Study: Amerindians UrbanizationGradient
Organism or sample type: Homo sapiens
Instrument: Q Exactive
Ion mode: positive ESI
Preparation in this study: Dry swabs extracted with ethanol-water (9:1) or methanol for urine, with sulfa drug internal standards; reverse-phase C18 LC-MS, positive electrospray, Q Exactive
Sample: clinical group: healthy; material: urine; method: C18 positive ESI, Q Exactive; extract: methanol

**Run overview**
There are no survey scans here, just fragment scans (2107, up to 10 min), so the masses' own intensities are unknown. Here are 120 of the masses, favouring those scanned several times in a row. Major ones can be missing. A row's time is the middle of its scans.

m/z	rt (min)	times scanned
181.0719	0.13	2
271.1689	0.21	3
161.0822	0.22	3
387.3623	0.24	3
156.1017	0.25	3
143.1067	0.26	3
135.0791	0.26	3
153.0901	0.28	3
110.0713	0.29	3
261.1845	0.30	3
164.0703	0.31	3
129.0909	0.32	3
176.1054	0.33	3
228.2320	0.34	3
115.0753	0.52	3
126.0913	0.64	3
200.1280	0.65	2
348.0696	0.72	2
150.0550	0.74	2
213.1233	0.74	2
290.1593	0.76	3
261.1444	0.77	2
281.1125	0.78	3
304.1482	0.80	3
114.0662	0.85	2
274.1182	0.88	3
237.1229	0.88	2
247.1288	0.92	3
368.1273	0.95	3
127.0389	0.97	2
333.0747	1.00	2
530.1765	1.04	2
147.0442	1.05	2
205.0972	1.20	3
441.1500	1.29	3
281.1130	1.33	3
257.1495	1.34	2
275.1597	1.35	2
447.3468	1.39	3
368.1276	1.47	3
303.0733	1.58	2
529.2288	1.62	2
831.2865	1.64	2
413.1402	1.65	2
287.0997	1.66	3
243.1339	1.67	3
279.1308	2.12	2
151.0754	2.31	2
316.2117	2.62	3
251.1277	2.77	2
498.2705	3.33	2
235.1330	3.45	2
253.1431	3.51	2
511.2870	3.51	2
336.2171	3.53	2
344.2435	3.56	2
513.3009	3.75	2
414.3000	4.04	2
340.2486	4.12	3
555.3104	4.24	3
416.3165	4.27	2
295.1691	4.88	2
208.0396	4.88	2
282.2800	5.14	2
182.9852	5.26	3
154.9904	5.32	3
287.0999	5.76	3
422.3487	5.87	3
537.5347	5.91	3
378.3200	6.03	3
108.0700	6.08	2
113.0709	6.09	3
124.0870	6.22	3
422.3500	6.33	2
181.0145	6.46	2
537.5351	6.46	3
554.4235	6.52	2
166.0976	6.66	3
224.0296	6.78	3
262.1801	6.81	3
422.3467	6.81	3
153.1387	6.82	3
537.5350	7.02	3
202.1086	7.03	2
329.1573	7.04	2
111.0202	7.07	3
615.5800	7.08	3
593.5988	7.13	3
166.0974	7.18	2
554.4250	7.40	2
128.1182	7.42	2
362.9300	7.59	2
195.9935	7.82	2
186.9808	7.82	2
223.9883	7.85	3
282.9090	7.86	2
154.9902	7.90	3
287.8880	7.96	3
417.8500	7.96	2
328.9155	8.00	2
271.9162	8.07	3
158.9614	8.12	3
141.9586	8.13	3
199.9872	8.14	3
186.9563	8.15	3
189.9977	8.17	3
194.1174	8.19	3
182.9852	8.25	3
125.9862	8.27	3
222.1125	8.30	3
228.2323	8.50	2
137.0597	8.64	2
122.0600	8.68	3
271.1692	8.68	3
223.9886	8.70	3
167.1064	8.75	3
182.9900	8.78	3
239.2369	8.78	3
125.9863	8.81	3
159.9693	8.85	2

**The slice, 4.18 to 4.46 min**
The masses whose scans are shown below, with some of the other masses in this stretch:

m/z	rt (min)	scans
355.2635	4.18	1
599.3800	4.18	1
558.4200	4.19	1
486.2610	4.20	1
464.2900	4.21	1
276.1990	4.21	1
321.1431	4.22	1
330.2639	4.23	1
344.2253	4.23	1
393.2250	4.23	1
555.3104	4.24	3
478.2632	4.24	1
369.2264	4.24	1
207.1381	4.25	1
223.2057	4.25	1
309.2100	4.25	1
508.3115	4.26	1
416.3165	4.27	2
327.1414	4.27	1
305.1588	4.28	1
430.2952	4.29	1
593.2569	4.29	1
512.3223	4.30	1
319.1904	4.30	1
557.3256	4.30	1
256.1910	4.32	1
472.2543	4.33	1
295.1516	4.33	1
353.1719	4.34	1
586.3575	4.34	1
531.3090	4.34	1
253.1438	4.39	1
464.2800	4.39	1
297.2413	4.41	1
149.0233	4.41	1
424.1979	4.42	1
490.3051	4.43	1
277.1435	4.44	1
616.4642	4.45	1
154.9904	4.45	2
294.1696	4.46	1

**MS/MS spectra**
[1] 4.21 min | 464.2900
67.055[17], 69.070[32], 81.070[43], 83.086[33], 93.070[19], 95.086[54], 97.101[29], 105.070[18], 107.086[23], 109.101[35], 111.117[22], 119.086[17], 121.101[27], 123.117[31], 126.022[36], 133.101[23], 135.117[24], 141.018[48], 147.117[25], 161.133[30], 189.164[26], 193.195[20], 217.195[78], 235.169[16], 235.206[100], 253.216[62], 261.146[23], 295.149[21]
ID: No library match. Ranked ion formulas (unconfirmed): C28H38N3O3+ 0.35. Fragments with one fitting formula: 161.133 C12H17+, 147.117 C11H15+, 135.117 C10H15+, 133.101 C10H13+, 123.117 C9H15+, 121.101 C9H13+, 119.086 C9H11+, 111.117 C8H15+, 109.101 C8H13+, 107.086 C8H11+, 105.070 C8H9+, 97.101 C7H13+, 95.086 C7H11+, 93.070 C7H9+, 83.086 C6H11+, 81.070 C6H9+, 69.070 C5H9+, 67.055 C5H7+.

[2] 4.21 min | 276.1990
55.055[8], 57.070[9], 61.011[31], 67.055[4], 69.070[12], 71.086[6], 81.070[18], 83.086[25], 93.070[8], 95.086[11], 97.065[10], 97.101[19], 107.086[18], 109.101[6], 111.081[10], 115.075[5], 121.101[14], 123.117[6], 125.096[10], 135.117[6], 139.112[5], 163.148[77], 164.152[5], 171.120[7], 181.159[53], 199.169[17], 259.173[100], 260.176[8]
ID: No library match. Ranked ion formulas (unconfirmed): C14H30NO2S+ 0.89. If right, neutral C14H29NO2S, [M+H]+. Assuming C14H30NO2S+: fragment formulas: 259.173 C14H27O2S+, 199.169 C12H23O2+, 181.159 C12H21O+, 171.120 C10H19S+, 163.148 C12H19+, 139.112 C9H15O+, 135.117 C10H15+, 125.096 C8H13O+, 123.117 C9H15+, 121.101 C9H13+, 115.075 C6H11O2+, 111.081 C7H11O+, 109.101 C8H13+, 107.086 C8H11+, 97.101 C7H13+, 97.065 C6H9O+, 95.086 C7H11+, 93.070 C7H9+, 83.086 C6H11+, 81.070 C6H9+, 71.086 C5H11+, 69.070 C5H9+, 67.055 C5H7+, 61.011 C2H5S+, 57.070 C4H9+, 55.055 C4H7+. Precursor loses NH3 to 259.173.

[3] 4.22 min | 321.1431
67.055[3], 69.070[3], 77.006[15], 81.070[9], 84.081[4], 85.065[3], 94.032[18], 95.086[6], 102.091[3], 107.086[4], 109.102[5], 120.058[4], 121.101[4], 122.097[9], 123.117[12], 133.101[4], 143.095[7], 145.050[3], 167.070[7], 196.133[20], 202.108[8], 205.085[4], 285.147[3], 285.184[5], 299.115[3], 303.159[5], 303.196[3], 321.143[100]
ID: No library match. No formula scored well. Fragments with one fitting formula: 133.101 C10H13+, 123.117 C9H15+, 122.097 C8H12N+, 121.101 C9H13+, 109.102 C8H13+, 107.086 C8H11+, 95.086 C7H11+, 84.081 C5H10N+, 81.070 C6H9+, 69.070 C5H9+, 67.055 C5H7+. Possible markers: 84.081 (lysine or pipecolate immonium).

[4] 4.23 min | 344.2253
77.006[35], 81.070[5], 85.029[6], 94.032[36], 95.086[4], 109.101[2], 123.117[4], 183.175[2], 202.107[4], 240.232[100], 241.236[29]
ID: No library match. Ranked ion formulas (unconfirmed): C18H34NO3S+ 0.70. If right, neutral C18H33NO3S, [M+H]+. Assuming C18H34NO3S+: assigned product ions: 240.232 C15H30NO+, 94.032 C2H8NOS+, 85.029 C4H5O2+, 81.070 C6H9+, 77.006 C2H5OS+.

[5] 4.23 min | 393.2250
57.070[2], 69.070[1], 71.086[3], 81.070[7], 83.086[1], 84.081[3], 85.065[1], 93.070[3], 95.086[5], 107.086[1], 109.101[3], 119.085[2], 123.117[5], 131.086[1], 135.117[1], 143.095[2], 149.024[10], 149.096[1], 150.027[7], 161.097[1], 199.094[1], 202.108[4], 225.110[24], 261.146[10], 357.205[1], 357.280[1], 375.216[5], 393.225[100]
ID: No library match. No formula scored well. Precursor loses H2O to 375.216. Fragments with one fitting formula: 131.086 C10H11+, 123.117 C9H15+, 119.085 C9H11+, 109.101 C8H13+, 107.086 C8H11+, 95.086 C7H11+, 93.070 C7H9+, 85.065 C5H9O+, 84.081 C5H10N+, 83.086 C6H11+, 81.070 C6H9+, 71.086 C5H11+, 69.070 C5H9+, 57.070 C4H9+.

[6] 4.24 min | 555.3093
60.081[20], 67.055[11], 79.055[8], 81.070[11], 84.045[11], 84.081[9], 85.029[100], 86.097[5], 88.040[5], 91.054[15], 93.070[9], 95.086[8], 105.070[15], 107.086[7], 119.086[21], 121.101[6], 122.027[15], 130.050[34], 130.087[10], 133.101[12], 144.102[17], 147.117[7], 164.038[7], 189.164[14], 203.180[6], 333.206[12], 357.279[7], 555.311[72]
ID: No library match. Ranked ion formulas (unconfirmed): C28H47N2O7S+ 0.24. Fragments with one fitting formula: 147.117 C11H15+, 144.102 C7H14NO2+, 133.101 C10H13+, 130.087 C6H12NO2+, 130.050 C5H8NO3+, 121.101 C9H13+, 119.086 C9H11+, 107.086 C8H11+, 105.070 C8H9+, 95.086 C7H11+, 93.070 C7H9+, 91.054 C7H7+, 86.097 C5H12N+, 85.029 C4H5O2+, 84.081 C5H10N+, 84.045 C4H6NO+, 81.070 C6H9+, 79.055 C6H7+, 67.055 C5H7+, 60.081 C3H10N+. Possible markers: 85.029 (the acylcarnitine marker).

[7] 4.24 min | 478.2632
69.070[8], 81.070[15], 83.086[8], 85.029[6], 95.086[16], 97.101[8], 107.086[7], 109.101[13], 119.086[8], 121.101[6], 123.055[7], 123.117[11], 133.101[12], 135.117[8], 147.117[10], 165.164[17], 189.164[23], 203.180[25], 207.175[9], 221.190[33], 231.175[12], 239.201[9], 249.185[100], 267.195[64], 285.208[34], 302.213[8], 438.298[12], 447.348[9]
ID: Tentative composition C22H40NO10+. This ion alone may not settle the call.
Assigned peaks:
  m/z 302.213 C19H28NO2+
  m/z 285.208 C19H27NO+•
  m/z 267.195 C16H27O3+
  m/z 249.185 C16H25O2+
  m/z 239.201 C15H27O2+
  m/z 231.175 C16H23O+
  m/z 221.190 C15H25O+
  m/z 207.175 C14H23O+
  m/z 203.180 C15H23+
  m/z 189.164 C14H21+
  m/z 165.164 C12H21+
  m/z 147.117 C11H15+
  m/z 135.117 C10H15+
  m/z 133.101 C10H13+
  m/z 123.117 C9H15+
  m/z 121.101 C9H13+
  m/z 119.086 C9H11+
  m/z 109.101 C8H13+
  m/z 107.086 C8H11+
  m/z 97.101 C7H13+
  m/z 95.086 C7H11+
  m/z 85.029 C4H5O2+
  m/z 83.086 C6H11+
  m/z 81.070 C6H9+
  m/z 69.070 C5H9+

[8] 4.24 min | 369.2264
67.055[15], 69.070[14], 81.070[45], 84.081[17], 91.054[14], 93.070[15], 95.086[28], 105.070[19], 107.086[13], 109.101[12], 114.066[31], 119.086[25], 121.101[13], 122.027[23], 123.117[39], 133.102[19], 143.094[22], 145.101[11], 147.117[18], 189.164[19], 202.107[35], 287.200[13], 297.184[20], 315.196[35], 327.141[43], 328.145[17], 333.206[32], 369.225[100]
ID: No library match. No formula scored well. Precursor loses 2 H2O to 333.206, 3 H2O to 315.196, C6H12O6 to 189.164. Fragments with one fitting formula: 147.117 C11H15+, 145.101 C11H13+, 133.102 C10H13+, 123.117 C9H15+, 121.101 C9H13+, 119.086 C9H11+, 114.066 C4H8N3O+, 109.101 C8H13+, 107.086 C8H11+, 105.070 C8H9+, 95.086 C7H11+, 93.070 C7H9+, 91.054 C7H7+, 84.081 C5H10N+, 81.070 C6H9+, 69.070 C5H9+, 67.055 C5H7+. Possible markers: 91.054 (benzyl or tropylium), 84.081 (lysine or pipecolate immonium).

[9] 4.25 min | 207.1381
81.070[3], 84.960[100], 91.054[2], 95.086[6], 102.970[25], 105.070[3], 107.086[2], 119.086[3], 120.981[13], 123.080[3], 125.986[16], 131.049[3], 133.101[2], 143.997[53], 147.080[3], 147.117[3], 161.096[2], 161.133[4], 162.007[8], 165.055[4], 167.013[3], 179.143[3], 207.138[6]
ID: The ion is C13H19O2+. This scan alone may not settle the call. Much of the strong signal is not assigned to this ion.

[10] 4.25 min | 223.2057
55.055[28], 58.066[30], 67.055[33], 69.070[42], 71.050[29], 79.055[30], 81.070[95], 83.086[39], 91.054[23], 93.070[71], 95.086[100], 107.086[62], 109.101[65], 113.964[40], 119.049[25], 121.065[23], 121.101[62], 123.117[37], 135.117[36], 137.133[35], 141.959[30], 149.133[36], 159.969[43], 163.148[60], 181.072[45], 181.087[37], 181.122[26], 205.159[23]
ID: Tentatively Cedrol, CC1CCC2C(C)(C)C3CC12CCC3(C)O (C15H26O, [M+H]+).
Assigned peaks:
  m/z 163.148 C12H19+ (loss of C3H8O)
  m/z 149.133 C11H17+ (loss of C4H10O)
  m/z 137.133 C10H17+ (loss of C5H10O)
  m/z 135.117 C10H15+ (loss of C5H12O)
  m/z 123.117 C9H15+
  m/z 121.101 C9H13+
  m/z 109.101 C8H13+
  m/z 107.086 C8H11+
  m/z 95.086 C7H11+
  m/z 93.070 C7H9+
  m/z 91.054 C7H7+
  m/z 83.086 C6H11+
  m/z 81.070 C6H9+
  m/z 79.055 C6H7+
  m/z 71.050 C4H7O+
  m/z 69.070 C5H9+
  m/z 67.055 C5H7+
  m/z 55.055 C4H7+
Structure candidates for C15H26O [M+H]+, most likely first:
  67% Cedrol, CC1CCC2C(C)(C)C3CC12CCC3(C)O
  7% 3,6,11-trimethyldodeca-1,6,10-trien-3-ol, C=CC(C)(O)CCC(C)=CCCC=C(C)C
  5% nerolidol, C=CC(C)(O)CCC=C(C)CCC=C(C)C
  4% Bisabolol, CC(C)=CCCC(C)(O)C1CC=C(C)CC1
  3% 3-ethenyl-3,7-dimethyl-2-prop-1-en-2-yloct-6-en-1-ol, C=CC(C)(CCC=C(C)C)C(CO)C(=C)C
  14% other

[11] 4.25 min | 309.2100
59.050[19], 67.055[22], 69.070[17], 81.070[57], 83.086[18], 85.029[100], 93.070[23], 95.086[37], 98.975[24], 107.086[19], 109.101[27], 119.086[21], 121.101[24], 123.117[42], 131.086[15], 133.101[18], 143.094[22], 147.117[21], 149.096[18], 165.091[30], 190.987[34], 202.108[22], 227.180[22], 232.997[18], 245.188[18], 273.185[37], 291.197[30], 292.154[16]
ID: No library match. No formula scored well. Fragments with one fitting formula: 147.117 C11H15+, 133.101 C10H13+, 131.086 C10H11+, 123.117 C9H15+, 121.101 C9H13+, 119.086 C9H11+, 109.101 C8H13+, 107.086 C8H11+, 95.086 C7H11+, 93.070 C7H9+, 85.029 C4H5O2+, 83.086 C6H11+, 81.070 C6H9+, 69.070 C5H9+, 67.055 C5H7+, 59.050 C3H7O+.

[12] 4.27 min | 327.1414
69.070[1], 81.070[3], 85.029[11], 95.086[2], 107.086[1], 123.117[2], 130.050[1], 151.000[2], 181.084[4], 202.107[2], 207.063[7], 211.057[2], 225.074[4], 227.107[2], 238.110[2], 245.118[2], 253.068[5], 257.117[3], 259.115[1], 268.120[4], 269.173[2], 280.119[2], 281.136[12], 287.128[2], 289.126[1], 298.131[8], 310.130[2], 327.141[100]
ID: Tentatively 5-butoxy-3-butoxycarbonyl-3-hydroxy-5-oxopentanoic acid, CCCCOC(=O)CC(O)(CC(=O)O)C(=O)OCCCC or a related isomer (C14H24O7, [M+Na]+). This ion alone may not settle the call.
Assigned peaks:
  m/z 327.141 C14H24NaO7+ (precursor)
  m/z 289.126 C11H22NaO7+ (loss of C3H2)
  m/z 281.136 C13H22NaO5+ (loss of CH2O2)
  m/z 259.115 C10H20NaO6+ (loss of C4H4O)
  m/z 253.068 C10H14NaO6+ (loss of C4H10O)
  m/z 225.074 C9H14NaO5+
  m/z 211.057 C8H12NaO5+
  m/z 207.063 C9H12NaO4+
  m/z 181.084 C8H14NaO3+
  m/z 151.000 C5H4NaO4+
  m/z 123.117 C9H15+
  m/z 107.086 C8H11+
  m/z 95.086 C7H11+
  m/z 85.029 C4H5O2+
  m/z 81.070 C6H9+
  m/z 69.070 C5H9+

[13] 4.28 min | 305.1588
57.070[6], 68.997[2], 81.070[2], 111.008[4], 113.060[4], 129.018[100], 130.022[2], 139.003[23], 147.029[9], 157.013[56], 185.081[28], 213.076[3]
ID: Appears at about the same time as scan 12, and together they fit one molecule, C14H24O7, as [M+Na]+ there and [M+H]+ here. Tentatively 5-butoxy-3-butoxycarbonyl-3-hydroxy-5-oxopentanoic acid, CCCCOC(=O)CC(O)(CC(=O)O)C(=O)OCCCC or a related isomer (C14H24O7, [M+H]+).
Assigned peaks:
  m/z 185.081 C9H13O4+
  m/z 157.013 C6H5O5+
  m/z 147.029 C5H7O5+
  m/z 129.018 C5H5O4+
  m/z 57.070 C4H9+
Structure candidates for C14H24O7 [M+H]+, most likely first:
  36% 5-butoxy-3-butoxycarbonyl-3-hydroxy-5-oxopentanoic acid, CCCCOC(=O)CC(O)(CC(=O)O)C(=O)OCCCC
  22% 1,3-Dibutyl citrate, CCCCOC(=O)CC(O)(CC(=O)OCCCC)C(=O)O
  3% CCCCOC(=O)CC(O)(CC(=O)OCC)C(=O)OCC
  39% other

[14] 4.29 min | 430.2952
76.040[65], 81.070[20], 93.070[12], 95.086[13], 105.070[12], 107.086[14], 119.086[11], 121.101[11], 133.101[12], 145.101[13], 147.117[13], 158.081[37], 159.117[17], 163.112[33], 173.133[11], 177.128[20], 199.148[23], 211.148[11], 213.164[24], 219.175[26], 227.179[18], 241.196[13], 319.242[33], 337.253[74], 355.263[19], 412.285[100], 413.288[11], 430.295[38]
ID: [M+H-2H2O]+ of C26H43NO6, probably glycohyocholic acid, CC(CCC(=O)NCC(=O)O)C1CCC2C3C(O)C(O)C4CC(O)CCC4(C)C3CCC12C. Likely class: Steroids and steroid derivatives.
Assigned peaks:
  m/z 430.295 C26H40NO4+ (precursor)
  m/z 412.285 C26H38NO3+ (loss of H2O)
  m/z 355.263 C24H35O2+ (loss of C2H5NO2)
  m/z 337.253 C24H33O+ (loss of C2H7NO3)
  m/z 319.242 C24H31+
  m/z 241.196 C18H25+
  m/z 227.179 C17H23+
  m/z 219.175 C15H23O+
  m/z 213.164 C16H21+
  m/z 211.148 C16H19+
  m/z 199.148 C15H19+
  m/z 177.128 C12H17O+
  m/z 173.133 C13H17+
  m/z 163.112 C11H15O+
  m/z 159.117 C12H15+
  m/z 158.081 C7H12NO3+ (piece *C(C)CCC(=O)NCC(=O)O)
  m/z 147.117 C11H15+
  m/z 145.101 C11H13+
  m/z 133.101 C10H13+
  m/z 121.101 C9H13+
  m/z 119.086 C9H11+
  m/z 107.086 C8H11+
  m/z 105.070 C8H9+
  m/z 95.086 C7H11+
  m/z 93.070 C7H9+
  m/z 81.070 C6H9+
  m/z 76.040 C2H6NO2+
Structure candidates for C26H43NO6 [M+H-2H2O]+, most likely first:
  85% glycohyocholic acid, CC(CCC(=O)NCC(=O)O)C1CCC2C3C(O)C(O)C4CC(O)CCC4(C)C3CCC12C
  15% other

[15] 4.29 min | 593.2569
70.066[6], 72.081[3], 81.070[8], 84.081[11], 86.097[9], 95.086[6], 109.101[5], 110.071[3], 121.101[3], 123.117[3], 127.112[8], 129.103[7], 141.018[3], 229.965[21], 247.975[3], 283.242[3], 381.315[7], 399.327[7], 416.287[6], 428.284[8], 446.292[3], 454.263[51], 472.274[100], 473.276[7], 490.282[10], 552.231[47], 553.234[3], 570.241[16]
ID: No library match. Ranked ion formulas (unconfirmed): C30H42KN4O4S+ 0.44. Fragments with one fitting formula: 129.103 C6H13N2O+, 109.101 C8H13+, 95.086 C7H11+, 86.097 C5H12N+, 84.081 C5H10N+, 81.070 C6H9+, 70.066 C4H8N+.

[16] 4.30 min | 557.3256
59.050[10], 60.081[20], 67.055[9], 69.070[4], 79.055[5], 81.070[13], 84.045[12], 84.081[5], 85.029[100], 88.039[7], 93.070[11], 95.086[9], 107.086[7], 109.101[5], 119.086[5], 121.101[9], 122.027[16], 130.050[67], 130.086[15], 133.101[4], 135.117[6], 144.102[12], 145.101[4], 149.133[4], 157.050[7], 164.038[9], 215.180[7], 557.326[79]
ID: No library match. Ranked ion formulas (unconfirmed): C28H49N2O7S+ 0.12. Fragments with one fitting formula: 144.102 C7H14NO2+, 135.117 C10H15+, 130.050 C5H8NO3+, 121.101 C9H13+, 107.086 C8H11+, 95.086 C7H11+, 93.070 C7H9+, 88.039 C3H6NO2+, 85.029 C4H5O2+, 84.081 C5H10N+, 84.045 C4H6NO+, 81.070 C6H9+, 79.055 C6H7+, 67.055 C5H7+, 60.081 C3H10N+, 59.050 C3H7O+. Possible markers: 85.029 (the acylcarnitine marker).

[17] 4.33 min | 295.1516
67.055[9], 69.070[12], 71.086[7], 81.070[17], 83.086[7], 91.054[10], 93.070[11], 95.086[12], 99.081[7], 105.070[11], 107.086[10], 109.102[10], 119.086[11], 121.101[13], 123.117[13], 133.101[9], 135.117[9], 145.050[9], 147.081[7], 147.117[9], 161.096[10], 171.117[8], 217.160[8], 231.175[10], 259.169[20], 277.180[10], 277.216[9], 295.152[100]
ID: The ion is C14H24NaO5+. This ion alone may not settle the call.
Assigned peaks:
  m/z 295.152 C14H24NaO5+ (precursor)
  m/z 171.117 C13H15+
  m/z 161.096 C11H13O+
  m/z 147.117 C11H15+
  m/z 147.081 C10H11O+
  m/z 145.050 C6H9O4+
  m/z 135.117 C10H15+
  m/z 133.101 C10H13+
  m/z 123.117 C9H15+
  m/z 121.101 C9H13+
  m/z 119.086 C9H11+
  m/z 109.102 C8H13+
  m/z 107.086 C8H11+
  m/z 105.070 C8H9+
  m/z 99.081 C6H11O+
  m/z 95.086 C7H11+
  m/z 93.070 C7H9+
  m/z 91.054 C7H7+
  m/z 83.086 C6H11+
  m/z 81.070 C6H9+
  m/z 71.086 C5H11+
  m/z 69.070 C5H9+
  m/z 67.055 C5H7+

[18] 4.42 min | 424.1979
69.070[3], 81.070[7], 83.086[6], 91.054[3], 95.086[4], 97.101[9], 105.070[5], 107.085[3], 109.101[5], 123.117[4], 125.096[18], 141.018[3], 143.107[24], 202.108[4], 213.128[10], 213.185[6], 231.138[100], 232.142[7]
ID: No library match. Ranked ion formulas (unconfirmed): C21H30NO8+ 0.30. Fragments with one fitting formula: 109.101 C8H13+, 105.070 C8H9+, 97.101 C7H13+, 83.086 C6H11+, 81.070 C6H9+.

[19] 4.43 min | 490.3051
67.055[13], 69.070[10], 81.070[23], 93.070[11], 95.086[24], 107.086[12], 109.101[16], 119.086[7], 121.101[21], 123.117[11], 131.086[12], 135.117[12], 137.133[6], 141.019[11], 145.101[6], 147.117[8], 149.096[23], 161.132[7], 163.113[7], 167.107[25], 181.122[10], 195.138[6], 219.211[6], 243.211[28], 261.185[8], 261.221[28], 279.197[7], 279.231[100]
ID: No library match. No formula scored well. Fragments with one fitting formula: 163.113 C11H15O+, 161.132 C12H17+, 149.096 C10H13O+, 147.117 C11H15+, 145.101 C11H13+, 137.133 C10H17+, 135.117 C10H15+, 131.086 C10H11+, 123.117 C9H15+, 121.101 C9H13+, 119.086 C9H11+, 109.101 C8H13+, 107.086 C8H11+, 95.086 C7H11+, 93.070 C7H9+, 81.070 C6H9+, 69.070 C5H9+, 67.055 C5H7+.

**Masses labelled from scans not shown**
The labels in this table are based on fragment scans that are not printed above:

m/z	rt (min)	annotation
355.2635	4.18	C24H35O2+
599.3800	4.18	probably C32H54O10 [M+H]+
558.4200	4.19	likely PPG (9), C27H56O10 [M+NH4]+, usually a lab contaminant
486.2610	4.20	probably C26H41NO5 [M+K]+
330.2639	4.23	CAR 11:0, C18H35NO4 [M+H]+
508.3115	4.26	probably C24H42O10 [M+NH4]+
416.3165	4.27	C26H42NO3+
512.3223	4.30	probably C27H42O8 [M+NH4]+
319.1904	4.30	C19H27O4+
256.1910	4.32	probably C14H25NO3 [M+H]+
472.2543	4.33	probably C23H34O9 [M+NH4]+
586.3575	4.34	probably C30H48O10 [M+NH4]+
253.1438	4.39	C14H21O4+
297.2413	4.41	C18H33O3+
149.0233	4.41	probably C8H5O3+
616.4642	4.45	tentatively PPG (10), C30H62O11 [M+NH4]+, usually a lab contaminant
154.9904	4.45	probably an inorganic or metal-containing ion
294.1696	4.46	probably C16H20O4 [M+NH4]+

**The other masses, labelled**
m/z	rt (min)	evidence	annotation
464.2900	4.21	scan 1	unknown
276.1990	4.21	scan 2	unknown
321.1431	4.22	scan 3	unknown
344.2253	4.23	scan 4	unknown
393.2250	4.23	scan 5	unknown
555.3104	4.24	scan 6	unknown
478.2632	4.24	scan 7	tentatively C22H40NO10+
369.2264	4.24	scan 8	unknown
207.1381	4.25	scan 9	probably C13H19O2+ (the spectrum may be mixed)
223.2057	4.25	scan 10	tentatively Cedrol, C15H26O [M+H]+
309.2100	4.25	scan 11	unknown
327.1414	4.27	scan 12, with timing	probably [M+Na]+ of the molecule that gives 305.1588 (C14H24O7)
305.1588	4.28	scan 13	tentatively 5-butoxy-3-butoxycarbonyl-3-hydroxy-5-oxopentanoic acid or an isomer, C14H24O7 [M+H]+
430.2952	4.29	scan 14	likely glycohyocholic acid, C26H43NO6 [M+H-2H2O]+
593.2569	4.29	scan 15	unknown
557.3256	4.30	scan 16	unknown
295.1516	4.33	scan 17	probably C14H24NaO5+
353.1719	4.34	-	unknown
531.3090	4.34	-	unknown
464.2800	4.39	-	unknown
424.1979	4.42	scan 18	unknown
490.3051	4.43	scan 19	unknown
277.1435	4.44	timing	probably [M+H]+ of the molecule that gives 294.1696 (C16H20O4)

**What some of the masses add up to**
- At 4.28 min, 2 masses probably come from one molecule, tentatively 5-butoxy-3-butoxycarbonyl-3-hydroxy-5-oxopentanoic acid or an isomer (C14H24O7): 305.1588 [M+H]+ and 327.1414 [M+Na]+.
- At 4.46 min, 2 masses probably come from one molecule, C16H20O4: 294.1696 [M+NH4]+ and 277.1435 [M+H]+.